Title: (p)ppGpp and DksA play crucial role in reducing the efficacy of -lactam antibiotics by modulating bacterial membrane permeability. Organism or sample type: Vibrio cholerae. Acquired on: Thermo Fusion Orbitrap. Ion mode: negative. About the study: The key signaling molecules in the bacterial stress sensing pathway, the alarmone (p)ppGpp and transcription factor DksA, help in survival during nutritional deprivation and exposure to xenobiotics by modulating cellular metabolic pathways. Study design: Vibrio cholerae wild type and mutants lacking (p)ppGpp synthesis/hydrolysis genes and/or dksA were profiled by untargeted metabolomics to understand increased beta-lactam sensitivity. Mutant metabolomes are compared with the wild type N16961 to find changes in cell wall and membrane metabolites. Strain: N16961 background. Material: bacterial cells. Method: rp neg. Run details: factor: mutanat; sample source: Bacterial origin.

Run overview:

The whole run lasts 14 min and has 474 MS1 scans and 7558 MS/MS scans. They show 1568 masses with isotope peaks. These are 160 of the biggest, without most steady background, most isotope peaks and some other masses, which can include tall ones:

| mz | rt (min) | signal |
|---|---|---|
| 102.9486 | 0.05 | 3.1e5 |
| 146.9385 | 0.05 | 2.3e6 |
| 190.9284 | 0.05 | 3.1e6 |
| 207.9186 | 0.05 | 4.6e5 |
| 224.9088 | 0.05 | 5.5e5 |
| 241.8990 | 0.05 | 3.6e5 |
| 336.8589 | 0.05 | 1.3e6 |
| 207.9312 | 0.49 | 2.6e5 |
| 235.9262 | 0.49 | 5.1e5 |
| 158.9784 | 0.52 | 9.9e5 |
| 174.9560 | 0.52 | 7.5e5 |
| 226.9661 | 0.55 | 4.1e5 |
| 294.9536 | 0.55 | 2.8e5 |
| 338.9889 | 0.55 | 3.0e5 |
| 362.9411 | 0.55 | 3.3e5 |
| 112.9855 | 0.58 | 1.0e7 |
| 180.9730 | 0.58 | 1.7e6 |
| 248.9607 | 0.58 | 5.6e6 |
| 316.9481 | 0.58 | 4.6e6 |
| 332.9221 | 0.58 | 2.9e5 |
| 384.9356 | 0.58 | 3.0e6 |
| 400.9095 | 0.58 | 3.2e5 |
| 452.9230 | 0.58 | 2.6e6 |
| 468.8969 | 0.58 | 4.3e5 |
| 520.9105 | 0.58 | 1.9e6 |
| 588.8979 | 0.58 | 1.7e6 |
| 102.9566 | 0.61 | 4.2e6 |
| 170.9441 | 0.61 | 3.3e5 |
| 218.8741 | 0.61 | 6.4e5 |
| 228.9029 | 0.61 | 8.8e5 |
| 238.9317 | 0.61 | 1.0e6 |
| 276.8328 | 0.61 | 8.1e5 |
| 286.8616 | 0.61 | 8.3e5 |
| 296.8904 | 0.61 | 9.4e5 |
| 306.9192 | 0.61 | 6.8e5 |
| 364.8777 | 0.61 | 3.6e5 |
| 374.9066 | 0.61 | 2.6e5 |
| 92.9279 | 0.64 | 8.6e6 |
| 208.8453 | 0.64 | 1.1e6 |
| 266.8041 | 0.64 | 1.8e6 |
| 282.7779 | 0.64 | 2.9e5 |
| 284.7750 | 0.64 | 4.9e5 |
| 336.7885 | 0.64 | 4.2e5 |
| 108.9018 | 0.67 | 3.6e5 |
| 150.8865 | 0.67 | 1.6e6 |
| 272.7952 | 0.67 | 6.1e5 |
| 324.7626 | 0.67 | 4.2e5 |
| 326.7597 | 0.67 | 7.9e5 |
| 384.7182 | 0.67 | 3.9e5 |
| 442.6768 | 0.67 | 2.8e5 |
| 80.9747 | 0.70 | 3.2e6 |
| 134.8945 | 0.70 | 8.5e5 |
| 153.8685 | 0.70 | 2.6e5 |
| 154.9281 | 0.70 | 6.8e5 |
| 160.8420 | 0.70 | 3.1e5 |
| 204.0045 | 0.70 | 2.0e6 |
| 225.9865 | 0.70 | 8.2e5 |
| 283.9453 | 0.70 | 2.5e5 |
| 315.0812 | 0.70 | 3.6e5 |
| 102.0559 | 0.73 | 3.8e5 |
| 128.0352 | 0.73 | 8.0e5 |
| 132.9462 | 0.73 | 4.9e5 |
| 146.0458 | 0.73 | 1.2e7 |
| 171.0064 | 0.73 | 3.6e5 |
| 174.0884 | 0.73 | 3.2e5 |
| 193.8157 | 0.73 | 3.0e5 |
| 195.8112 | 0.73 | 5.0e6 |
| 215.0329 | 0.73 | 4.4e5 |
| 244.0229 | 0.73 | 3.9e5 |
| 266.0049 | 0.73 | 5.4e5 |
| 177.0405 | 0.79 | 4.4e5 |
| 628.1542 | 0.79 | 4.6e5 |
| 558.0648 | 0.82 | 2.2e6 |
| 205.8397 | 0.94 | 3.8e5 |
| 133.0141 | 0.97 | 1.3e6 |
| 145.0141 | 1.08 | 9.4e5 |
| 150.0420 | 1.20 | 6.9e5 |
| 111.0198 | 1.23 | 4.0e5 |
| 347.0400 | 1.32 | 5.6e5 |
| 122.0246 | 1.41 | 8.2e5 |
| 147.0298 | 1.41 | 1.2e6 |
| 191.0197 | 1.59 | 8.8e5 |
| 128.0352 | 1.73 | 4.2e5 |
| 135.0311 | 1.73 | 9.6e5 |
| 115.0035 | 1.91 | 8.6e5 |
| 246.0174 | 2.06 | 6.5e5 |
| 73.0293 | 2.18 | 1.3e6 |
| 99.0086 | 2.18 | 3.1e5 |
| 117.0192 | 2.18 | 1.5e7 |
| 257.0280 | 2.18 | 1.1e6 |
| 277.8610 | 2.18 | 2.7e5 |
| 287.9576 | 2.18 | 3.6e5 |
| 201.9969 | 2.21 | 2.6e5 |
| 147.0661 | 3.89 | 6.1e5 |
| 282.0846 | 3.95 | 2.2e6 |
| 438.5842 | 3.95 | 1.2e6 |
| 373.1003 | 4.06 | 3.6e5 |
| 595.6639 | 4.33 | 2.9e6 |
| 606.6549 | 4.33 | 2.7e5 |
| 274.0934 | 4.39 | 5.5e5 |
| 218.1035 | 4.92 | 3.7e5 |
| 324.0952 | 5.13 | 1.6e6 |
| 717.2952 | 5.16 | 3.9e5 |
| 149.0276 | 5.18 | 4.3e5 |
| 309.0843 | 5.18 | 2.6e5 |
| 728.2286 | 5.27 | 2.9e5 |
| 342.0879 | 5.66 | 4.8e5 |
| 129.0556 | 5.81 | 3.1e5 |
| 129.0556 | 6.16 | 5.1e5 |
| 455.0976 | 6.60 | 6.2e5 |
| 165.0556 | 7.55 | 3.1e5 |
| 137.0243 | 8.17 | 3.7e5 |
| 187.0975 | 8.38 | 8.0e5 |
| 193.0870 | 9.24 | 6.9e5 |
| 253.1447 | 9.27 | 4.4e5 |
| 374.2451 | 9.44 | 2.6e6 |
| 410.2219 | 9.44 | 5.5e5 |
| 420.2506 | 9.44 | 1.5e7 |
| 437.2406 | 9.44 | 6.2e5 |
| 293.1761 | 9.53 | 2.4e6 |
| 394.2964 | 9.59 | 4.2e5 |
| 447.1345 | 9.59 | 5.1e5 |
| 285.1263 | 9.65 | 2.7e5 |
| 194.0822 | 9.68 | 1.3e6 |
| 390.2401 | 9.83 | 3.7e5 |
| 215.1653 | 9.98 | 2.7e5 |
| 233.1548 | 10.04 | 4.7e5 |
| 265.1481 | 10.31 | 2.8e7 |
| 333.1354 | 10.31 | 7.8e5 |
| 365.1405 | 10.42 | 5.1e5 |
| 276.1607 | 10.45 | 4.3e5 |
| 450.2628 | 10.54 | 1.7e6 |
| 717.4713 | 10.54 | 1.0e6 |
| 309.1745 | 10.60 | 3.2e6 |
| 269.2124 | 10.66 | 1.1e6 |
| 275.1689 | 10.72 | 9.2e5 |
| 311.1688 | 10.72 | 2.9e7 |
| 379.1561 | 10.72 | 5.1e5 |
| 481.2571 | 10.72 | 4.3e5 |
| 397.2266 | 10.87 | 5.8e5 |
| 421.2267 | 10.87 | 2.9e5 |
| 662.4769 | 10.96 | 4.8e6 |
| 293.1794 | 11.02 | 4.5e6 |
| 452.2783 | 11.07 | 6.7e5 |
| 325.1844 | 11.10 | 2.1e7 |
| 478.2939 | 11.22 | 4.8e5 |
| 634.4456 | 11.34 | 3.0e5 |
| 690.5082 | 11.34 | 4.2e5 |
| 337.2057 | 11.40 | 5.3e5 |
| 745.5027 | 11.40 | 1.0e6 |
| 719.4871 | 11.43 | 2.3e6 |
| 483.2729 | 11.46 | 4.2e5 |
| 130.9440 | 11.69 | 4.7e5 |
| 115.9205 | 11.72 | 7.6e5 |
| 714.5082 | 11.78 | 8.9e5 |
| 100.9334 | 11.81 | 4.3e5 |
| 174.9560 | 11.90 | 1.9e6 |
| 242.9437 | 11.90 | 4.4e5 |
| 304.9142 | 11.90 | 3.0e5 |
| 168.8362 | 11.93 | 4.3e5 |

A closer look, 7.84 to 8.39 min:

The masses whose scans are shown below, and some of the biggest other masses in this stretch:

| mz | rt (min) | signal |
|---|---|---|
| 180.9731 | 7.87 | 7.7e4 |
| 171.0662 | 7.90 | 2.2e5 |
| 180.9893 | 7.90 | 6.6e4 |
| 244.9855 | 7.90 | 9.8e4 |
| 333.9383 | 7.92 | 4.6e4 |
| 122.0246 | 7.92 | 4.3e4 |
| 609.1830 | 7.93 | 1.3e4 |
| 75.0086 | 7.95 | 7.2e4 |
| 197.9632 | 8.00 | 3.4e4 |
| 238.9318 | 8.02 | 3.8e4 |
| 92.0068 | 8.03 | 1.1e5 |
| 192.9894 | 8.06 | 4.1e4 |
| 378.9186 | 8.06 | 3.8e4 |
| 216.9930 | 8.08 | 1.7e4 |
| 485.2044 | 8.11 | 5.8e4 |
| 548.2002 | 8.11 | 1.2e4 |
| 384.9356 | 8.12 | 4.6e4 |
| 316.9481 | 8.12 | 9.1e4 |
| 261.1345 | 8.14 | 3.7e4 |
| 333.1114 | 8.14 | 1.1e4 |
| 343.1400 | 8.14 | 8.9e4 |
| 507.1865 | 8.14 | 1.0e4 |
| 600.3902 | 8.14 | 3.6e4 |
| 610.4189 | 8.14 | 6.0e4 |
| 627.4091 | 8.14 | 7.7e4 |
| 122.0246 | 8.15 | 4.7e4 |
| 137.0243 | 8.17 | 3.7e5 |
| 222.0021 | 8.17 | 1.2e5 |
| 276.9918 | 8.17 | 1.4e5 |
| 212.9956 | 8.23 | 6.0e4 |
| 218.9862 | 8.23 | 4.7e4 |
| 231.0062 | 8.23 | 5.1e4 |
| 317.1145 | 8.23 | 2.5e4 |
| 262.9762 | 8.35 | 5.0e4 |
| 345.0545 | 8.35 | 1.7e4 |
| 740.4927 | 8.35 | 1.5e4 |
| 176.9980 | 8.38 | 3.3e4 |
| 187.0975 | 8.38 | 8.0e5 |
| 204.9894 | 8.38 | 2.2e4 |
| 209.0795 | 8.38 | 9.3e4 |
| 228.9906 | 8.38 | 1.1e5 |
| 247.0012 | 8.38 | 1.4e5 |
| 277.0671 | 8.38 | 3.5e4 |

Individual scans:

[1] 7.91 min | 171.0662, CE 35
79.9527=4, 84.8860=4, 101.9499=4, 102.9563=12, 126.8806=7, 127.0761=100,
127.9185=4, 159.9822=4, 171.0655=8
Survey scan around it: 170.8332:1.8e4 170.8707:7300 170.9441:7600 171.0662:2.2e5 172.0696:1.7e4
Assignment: Likely formula C8H12O4 ([M-H]-, ion C8H11O4-). Estimated probability 0.97.
Assigned peaks:
- 171.0655 precursor
- 127.0761 C7H11O2- loss of CO2
Possible structures for C8H12O4 [M-H]- (probability):
- 1,4-Cyclohexanedicarboxylic acid, O=C(O)C1CCC(C(=O)O)CC1: 20%
- cyclohexane-1,1-dicarboxylic acid, O=C(O)C1(C(=O)O)CCCCC1: 7%
- 1,2-Cyclohexanedicarboxylic acid, O=C(O)C1CCCCC1C(=O)O: 6%
- 1,3-Cyclohexanedicarboxylic acid, O=C(O)C1CCCC(C(=O)O)C1: 5%
- something else: 62%

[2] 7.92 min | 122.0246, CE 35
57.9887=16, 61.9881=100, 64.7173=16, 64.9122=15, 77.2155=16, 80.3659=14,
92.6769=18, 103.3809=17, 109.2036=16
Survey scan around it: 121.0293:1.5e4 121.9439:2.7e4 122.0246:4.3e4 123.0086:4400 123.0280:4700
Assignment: Tentative composition C6H4NO2-. This scan alone may not settle the call. Some main peaks are unassigned, so the spectrum may be mixed.

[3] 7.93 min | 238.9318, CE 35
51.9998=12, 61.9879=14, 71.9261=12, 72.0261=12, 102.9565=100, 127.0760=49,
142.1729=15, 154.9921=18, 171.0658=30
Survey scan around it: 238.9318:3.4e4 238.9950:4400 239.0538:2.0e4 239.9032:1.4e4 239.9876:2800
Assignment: Reads as inorganic or metal-containing ion. This scan alone may not settle the call. Estimated probability 0.78.

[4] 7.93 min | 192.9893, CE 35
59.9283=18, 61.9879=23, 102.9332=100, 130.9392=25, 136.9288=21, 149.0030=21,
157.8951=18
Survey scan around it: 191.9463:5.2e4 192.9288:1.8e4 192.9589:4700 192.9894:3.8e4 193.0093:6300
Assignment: Reads as inorganic or metal-containing ion. Estimated probability 0.80.

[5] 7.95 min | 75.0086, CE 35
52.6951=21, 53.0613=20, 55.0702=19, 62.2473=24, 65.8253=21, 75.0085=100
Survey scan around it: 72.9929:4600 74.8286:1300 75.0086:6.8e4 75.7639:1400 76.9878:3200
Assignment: Tentative composition C2H3O3-. Possibly formed in the source. Some main peaks are unassigned, so the spectrum may be mixed.

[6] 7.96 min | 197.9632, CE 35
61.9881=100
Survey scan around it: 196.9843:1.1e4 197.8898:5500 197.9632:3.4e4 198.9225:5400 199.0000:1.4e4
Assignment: Probably not a sample metabolite as such: salt cluster ion, C2H2NO7Na2-. This scan alone may not settle the call. Estimated probability 0.95.

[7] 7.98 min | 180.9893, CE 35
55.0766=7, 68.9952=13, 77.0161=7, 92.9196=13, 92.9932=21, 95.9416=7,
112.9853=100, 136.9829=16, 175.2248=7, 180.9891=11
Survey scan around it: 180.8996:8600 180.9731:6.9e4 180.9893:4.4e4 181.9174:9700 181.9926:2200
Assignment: Reads as inorganic or metal-containing ion. Estimated probability 0.80. The spectrum may be mixed.

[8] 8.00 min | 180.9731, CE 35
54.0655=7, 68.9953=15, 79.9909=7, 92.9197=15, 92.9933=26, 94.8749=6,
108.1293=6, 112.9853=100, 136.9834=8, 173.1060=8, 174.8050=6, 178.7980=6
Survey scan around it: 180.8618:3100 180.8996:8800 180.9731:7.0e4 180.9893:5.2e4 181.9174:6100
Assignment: [M-H+HCOONa]- of C2HF3O2, probably Trifluoroacetic acid, O=C(O)C(F)(F)F. Estimated probability 0.75. Likely class: Carboxylic acids and derivatives. This ion alone may not settle the call.
Assigned peaks:
- 136.9834 C2HF3NaO2- loss of CO2
- 112.9853 C2F3O2- loss of CHNaO2
- 68.9953 CF3- loss of C2HNaO4

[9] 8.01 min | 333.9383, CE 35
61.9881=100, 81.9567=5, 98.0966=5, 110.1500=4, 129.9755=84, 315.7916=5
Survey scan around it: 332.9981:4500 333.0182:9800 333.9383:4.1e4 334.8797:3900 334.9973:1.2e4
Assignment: Probably not a sample metabolite as such: salt cluster ion, C4NO7F6Na2-. This scan alone may not settle the call. Estimated probability 0.94.

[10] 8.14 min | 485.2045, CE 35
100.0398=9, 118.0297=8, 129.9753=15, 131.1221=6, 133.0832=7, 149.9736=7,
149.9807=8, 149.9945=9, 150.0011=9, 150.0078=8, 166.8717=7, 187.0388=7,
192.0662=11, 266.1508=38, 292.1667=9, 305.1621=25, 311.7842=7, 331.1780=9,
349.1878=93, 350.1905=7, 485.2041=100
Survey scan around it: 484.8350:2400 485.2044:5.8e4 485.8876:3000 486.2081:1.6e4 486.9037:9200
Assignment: Likely formula C24H30N4O7 ([M-H]-, ion C24H29N4O7-). Estimated probability 0.94. Likely class: Benzene and substituted derivatives.
Assigned peaks:
- 485.2041 precursor
- 349.1878 C17H25N4O4- loss of C7H4O3
- 305.1621 C15H21N4O3- loss of C9H8O4
- 292.1667 C15H22N3O3- loss of C9H7NO4
- 266.1508 C13H20N3O3-
- 192.0662 C10H10NO3-
- 118.0297 C7H4NO-
- 100.0398 C4H6NO2-
Possible structures for C24H30N4O7 [M-H]- (probability):
- CC1OC(c2cccc(O)c2O)=NC1C(=O)NCCCNCCCNC(=O)c1cccc(O)c1O (in silico): 22%
- CC1OC(c2ccc(O)c(O)c2)=NC1C(=O)NCCCNCCCNC(=O)c1cccc(O)c1O: 5%
- something else: 73%

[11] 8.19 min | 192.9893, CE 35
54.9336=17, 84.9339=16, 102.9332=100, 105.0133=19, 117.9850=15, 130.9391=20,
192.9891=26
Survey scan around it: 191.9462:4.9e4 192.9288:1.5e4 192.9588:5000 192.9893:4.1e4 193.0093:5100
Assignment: Reads as inorganic or metal-containing ion. Estimated probability 0.80.

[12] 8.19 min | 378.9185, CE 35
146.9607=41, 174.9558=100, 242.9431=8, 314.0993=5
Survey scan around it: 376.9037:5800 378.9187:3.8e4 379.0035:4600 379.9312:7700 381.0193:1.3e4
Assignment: Reads as inorganic or metal-containing ion. Estimated probability 0.80.

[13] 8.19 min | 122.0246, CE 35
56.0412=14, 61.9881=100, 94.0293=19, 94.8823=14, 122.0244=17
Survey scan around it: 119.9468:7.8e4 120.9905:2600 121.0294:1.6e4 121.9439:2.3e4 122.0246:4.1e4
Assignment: Tentative composition C6H4NO2-. This scan alone may not settle the call. Some main peaks are unassigned, so the spectrum may be mixed.

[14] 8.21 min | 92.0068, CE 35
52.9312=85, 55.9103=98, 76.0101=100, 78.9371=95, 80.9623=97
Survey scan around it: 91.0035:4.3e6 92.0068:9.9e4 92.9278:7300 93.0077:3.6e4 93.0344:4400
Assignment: Reads as inorganic or metal-containing ion. Estimated probability 0.65.

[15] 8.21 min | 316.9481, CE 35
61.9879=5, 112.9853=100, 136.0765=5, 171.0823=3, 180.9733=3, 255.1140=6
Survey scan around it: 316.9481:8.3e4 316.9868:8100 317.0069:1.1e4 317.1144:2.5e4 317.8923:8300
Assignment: Reads as inorganic or metal-containing ion. Estimated probability 0.80.

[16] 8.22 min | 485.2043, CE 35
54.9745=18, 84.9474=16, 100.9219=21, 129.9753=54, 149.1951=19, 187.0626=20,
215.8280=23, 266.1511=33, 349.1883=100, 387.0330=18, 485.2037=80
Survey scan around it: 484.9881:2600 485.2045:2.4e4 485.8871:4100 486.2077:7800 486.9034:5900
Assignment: Composition C24H29N4O7-; not identified further. This scan alone may not settle the call.

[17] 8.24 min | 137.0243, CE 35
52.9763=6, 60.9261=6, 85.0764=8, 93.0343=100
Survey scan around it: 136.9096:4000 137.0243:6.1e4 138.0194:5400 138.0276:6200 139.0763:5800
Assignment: Likely formula C7H6O3 ([M-H]-, ion C7H5O3-). Estimated probability 0.77.
Assigned peaks:
- 93.0343 C6H5O- loss of CO2
Possible structures for C7H6O3 [M-H]- (probability):
- Salicylic acid, O=C(O)c1ccccc1O: 27%
- something else: 73%

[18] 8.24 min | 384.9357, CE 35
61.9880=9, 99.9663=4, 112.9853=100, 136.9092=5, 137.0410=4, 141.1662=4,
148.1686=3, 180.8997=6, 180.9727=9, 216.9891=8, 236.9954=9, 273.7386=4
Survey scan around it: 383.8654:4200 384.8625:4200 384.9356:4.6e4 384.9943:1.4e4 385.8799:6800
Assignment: Reads as inorganic or metal-containing ion. Estimated probability 0.80.

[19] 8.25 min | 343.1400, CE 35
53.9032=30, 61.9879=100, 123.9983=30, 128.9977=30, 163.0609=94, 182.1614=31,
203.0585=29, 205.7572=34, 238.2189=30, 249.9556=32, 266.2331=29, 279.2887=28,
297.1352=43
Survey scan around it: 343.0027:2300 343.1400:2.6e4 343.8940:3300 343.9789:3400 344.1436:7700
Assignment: Tentative composition C16H23O8-. Some main peaks are unassigned, so the spectrum may be mixed.

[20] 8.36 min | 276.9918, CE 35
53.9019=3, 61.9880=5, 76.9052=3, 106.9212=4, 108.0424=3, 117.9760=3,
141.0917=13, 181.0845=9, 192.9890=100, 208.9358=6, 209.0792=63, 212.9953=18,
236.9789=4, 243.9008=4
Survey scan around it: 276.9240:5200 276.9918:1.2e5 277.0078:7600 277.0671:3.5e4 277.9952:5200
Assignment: Likely formula C5H4F6O2 ([M-H+HCOONa]-, ion C6H4F6NaO4-). This ion alone may not settle the call. Estimated probability 0.87.
Assigned peaks:
- 212.9953 C5H3F5NaO2- loss of CHFO2
- 192.9890 C5H2F4NaO2- loss of CH2F2O2

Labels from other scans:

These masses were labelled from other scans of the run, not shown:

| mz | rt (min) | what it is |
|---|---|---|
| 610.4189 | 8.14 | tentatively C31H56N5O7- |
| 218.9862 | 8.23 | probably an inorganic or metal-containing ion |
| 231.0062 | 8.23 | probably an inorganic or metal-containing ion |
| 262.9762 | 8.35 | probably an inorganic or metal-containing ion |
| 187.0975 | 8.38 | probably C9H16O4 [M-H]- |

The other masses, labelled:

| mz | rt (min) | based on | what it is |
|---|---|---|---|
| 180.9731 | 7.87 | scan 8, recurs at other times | likely Trifluoroacetic acid, C2HF3O2 [M-H+HCOONa]-, usually a lab contaminant (perhaps background, or a peak's tail) |
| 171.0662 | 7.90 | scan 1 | probably C8H12O4 [M-H]- |
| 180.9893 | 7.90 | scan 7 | probably an inorganic or metal-containing ion |
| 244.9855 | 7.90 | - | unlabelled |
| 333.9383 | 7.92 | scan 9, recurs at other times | probably a salt cluster ion (perhaps background, or a peak's tail) |
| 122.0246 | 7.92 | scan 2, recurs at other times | tentatively C6H4NO2- (the spectrum may be mixed) (perhaps background, or a peak's tail) |
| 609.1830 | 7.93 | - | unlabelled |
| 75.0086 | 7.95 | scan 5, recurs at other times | tentatively C2H3O3- (the spectrum may be mixed) (perhaps background, or a peak's tail) |
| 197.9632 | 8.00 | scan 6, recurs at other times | probably a salt cluster ion (perhaps background, or a peak's tail) |
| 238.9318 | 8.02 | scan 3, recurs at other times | probably an inorganic or metal-containing ion (perhaps background, or a peak's tail) |
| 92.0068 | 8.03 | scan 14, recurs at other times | probably an inorganic or metal-containing ion (perhaps background, or a peak's tail) |
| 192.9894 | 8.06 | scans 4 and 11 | probably an inorganic or metal-containing ion |
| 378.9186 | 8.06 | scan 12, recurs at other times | probably an inorganic or metal-containing ion (perhaps background, or a peak's tail) |
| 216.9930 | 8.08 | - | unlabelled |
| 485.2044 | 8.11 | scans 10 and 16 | probably C24H30N4O7 [M-H]- |
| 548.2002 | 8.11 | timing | probably [M+NO3]- of the molecule that gives 485.2044 (C24H30N4O7) |
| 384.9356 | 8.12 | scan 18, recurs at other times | probably an inorganic or metal-containing ion (perhaps background, or a peak's tail) |
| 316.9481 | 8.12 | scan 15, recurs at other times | probably an inorganic or metal-containing ion (perhaps background, or a peak's tail) |
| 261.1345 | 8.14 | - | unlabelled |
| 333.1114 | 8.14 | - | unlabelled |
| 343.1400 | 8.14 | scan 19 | tentatively C16H23O8- (the spectrum may be mixed) |
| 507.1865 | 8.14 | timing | probably [M+Na-2H]- of the molecule that gives 485.2044 (C24H30N4O7) |
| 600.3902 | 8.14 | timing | probably [M+Cl]- of the molecule that gives 610.4189 (tentatively C30H55N5O5) |
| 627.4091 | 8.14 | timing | probably [M+NO3]- of the molecule that gives 610.4189 (tentatively C30H55N5O5) |
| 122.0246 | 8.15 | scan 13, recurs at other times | tentatively C6H4NO2- (the spectrum may be mixed) (perhaps background, or a peak's tail) |
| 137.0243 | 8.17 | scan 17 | probably C7H6O3 [M-H]- |
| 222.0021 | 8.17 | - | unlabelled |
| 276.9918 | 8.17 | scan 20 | probably C5H4F6O2 [M-H+HCOONa]- |
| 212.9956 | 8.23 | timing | probably an in-source fragment of the molecule that gives 276.9918 (C5H4F6O2) |
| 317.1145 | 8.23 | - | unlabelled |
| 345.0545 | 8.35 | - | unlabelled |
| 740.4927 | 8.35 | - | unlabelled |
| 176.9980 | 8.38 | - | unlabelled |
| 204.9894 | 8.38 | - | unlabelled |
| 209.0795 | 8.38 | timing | probably [M+Na-2H]- of the molecule that gives 187.0975 (C9H16O4) |
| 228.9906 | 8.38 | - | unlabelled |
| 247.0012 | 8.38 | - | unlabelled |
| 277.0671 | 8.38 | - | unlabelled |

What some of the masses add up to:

- At 8.11 min, 3 masses probably come from one molecule, C24H30N4O7: 485.2044 [M-H]-, 548.2002 [M+NO3]- and 507.1865 [M+Na-2H]-.
- At 8.14 min, 3 masses probably come from one molecule, C30H55N5O5: 610.4189 [M+HCOO]-, 600.3902 [M+Cl]- and 627.4091 [M+NO3]-.
- At 8.17 min, 2 masses probably come from one molecule, C5H4F6O2: 276.9918 [M-H+HCOONa]- and 212.9956 fragment.
- At 8.38 min, 2 masses probably come from one molecule, C9H16O4: 187.0975 [M-H]- and 209.0795 [M+Na-2H]-.